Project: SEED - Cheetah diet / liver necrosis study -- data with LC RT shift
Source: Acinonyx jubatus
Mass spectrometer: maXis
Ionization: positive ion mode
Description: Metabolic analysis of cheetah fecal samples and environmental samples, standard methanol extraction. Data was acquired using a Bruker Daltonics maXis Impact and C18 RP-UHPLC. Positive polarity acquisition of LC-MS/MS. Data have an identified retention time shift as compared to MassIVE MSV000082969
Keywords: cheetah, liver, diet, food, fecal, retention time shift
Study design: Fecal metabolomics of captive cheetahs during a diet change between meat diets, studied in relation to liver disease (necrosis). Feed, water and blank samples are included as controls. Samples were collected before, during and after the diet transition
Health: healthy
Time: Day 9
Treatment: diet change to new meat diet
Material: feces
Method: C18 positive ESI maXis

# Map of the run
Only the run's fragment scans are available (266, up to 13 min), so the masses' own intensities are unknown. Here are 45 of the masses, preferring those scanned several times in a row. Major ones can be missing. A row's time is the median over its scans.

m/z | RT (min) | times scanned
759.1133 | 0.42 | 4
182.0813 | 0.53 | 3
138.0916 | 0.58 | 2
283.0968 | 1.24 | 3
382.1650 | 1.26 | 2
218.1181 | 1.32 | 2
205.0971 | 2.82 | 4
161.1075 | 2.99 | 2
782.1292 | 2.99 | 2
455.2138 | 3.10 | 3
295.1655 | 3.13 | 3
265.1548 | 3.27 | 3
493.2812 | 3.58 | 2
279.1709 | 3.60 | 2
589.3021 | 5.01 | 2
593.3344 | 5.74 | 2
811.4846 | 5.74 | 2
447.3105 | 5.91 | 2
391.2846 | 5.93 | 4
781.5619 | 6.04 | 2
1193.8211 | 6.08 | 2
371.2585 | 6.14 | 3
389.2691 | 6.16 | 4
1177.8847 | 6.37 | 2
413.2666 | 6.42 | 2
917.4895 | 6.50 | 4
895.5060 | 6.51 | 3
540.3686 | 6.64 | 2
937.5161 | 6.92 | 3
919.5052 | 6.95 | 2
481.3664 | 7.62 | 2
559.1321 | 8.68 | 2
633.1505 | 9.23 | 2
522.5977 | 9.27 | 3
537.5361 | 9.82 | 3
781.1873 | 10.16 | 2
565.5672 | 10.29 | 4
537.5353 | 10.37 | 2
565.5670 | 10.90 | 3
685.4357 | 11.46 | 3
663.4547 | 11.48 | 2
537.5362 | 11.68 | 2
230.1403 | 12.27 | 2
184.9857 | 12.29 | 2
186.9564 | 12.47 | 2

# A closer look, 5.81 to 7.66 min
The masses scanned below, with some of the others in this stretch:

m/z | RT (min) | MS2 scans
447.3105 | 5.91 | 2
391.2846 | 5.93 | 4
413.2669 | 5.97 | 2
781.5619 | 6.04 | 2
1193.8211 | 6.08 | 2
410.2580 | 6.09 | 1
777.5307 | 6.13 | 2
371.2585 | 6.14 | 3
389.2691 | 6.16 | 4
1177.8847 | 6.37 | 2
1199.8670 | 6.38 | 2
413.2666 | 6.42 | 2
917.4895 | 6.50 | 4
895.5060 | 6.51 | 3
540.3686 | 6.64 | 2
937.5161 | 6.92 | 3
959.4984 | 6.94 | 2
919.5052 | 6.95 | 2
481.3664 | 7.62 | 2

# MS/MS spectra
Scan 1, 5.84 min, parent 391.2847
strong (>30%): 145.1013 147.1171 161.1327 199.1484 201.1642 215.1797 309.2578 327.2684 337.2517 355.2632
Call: 12-Ketolithocholic acid, C24H38O4, [M+H]+, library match (level 2). SMILES CC(CCC(=O)O)C1CCC2C3CCC4CC(O)CCC4(C)C3CC(=O)C12C. Class: Steroids and steroid derivatives.
Peak assignments: 145.1013 = C11H13+; 147.1171 = C11H15+; 161.1327 = C12H17+; 199.1484 = C15H19+; 201.1642 = C15H21+; 215.1797 = C16H23+; 309.2578 = C23H33+; 327.2684 = C23H35O+; 355.2632 = C24H35O2+

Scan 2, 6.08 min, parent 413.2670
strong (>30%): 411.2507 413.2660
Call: This mass peaks at the same time as that of scan 1, and together they fit one molecule, C24H38O4, as [M+H]+ there and [M+Na]+ here. So this ion is probably C24H38NaO4+.

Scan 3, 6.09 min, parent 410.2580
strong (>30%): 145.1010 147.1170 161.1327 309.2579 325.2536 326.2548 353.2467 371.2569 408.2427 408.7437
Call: Low-mass fragments fit 161.1327 C12H17+, 147.1170 C11H15+, 145.1010 C11H13+.

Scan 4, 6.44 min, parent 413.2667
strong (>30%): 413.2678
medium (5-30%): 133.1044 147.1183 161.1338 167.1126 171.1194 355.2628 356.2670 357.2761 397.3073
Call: Ion formula C24H38NaO4+; adduct and structure open.

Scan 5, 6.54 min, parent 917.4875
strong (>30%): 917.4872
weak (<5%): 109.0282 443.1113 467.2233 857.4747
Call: Best ion formula, uncertain: C47H74NaO16+. A better scan would help confirm this. (p = 0.74).
Peak assignments: 109.0282 = C6H5O2+; 467.2233 = C31H31O4+; 917.4872 = precursor

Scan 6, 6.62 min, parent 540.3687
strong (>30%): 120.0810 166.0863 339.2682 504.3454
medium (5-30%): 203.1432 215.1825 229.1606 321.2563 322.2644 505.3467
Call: [M+H]+ of C33H49NO5; probably Phe-DCA, CC(CCC(=O)NC(Cc1ccccc1)C(=O)O)C1CCC2C3CCC4CC(O)CCC4(C)C3CC(O)C12C or a near isomer. (p = 0.88). Likely class: Steroids and steroid derivatives. A better scan would help confirm this.
Structure candidates for C33H49NO5 [M+H]+, most likely first: Phe-DCA, CC(CCC(=O)NC(Cc1ccccc1)C(=O)O)C1CCC2C3CCC4CC(O)CCC4(C)C3CC(O)C12C (0.33); Phenylalanine conjugated chenodeoxycholic acid, CC(CCC(=O)NC(Cc1ccccc1)C(=O)O)C1CCC2C3C(O)CC4CC(O)CCC4(C)C3CCC12C (0.08); none of these (0.59)
Peak assignments: 120.0810 = C8H10N+; 166.0863 = C9H12NO2+; 203.1432 = C14H19O+; 339.2682 = C24H35O+

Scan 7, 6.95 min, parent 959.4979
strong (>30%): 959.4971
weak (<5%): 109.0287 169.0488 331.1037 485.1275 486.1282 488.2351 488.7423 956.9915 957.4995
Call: Likely formula C49H76O17 ([M+Na]+, ion C49H76NaO17+). (p = 0.81). Likely class: Prenol lipids. This ion alone may not settle the call.
Peak assignments: 109.0287 = C6H5O2+; 331.1037 = C14H19O9+; 485.1275 = C19H26NaO13+; 488.2351 = C34H32O3+•; 959.4971 = precursor

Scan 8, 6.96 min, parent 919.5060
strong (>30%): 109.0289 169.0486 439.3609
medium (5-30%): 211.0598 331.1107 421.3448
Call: Ion formula C49H75O16+; adduct and structure open. A better scan would help confirm this.

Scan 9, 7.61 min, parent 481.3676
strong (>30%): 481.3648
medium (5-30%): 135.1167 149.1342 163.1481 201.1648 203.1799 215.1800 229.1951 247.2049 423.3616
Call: Likely formula C30H50O3 ([M+Na]+, ion C30H50NaO3+). (p = 0.86).
Peak assignments: 135.1167 = C10H15+; 163.1481 = C12H19+; 201.1648 = C15H21+; 203.1799 = C15H23+; 215.1800 = C16H23+; 229.1951 = C17H25+; 481.3648 = precursor

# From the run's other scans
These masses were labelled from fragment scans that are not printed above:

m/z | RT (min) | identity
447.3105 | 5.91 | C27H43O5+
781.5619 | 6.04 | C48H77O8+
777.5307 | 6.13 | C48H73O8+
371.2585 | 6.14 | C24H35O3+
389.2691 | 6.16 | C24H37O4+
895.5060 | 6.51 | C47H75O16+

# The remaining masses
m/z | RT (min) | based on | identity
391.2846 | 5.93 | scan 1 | putatively 12-Ketolithocholic acid, C24H38O4 [M+H]+
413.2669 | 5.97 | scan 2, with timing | probably [M+Na]+ of the molecule that gives 391.2846 (putatively 12-Ketolithocholic acid)
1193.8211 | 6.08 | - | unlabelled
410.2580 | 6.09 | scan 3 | unlabelled
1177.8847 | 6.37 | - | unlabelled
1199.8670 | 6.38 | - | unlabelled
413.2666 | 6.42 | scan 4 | probably C24H38NaO4+
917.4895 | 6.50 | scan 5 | tentatively C47H74NaO16+
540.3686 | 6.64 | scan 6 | likely Phe-DCA or an isomer, C33H49NO5 [M+H]+
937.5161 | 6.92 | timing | probably [M+H]+ of the molecule that gives 959.4984 (C49H76O17)
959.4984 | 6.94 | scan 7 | probably C49H76O17 [M+Na]+
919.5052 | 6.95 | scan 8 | probably C49H75O16+
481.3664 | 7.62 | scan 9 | probably C30H50O3 [M+Na]+

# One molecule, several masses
- At 5.93 min, 2 masses probably come from one molecule, putatively 12-Ketolithocholic acid (C24H38O4): 391.2846 [M+H]+ and 413.2669 [M+Na]+.
- At 6.94 min, 2 masses probably come from one molecule, C49H76O17: 959.4984 [M+Na]+ and 937.5161 [M+H]+.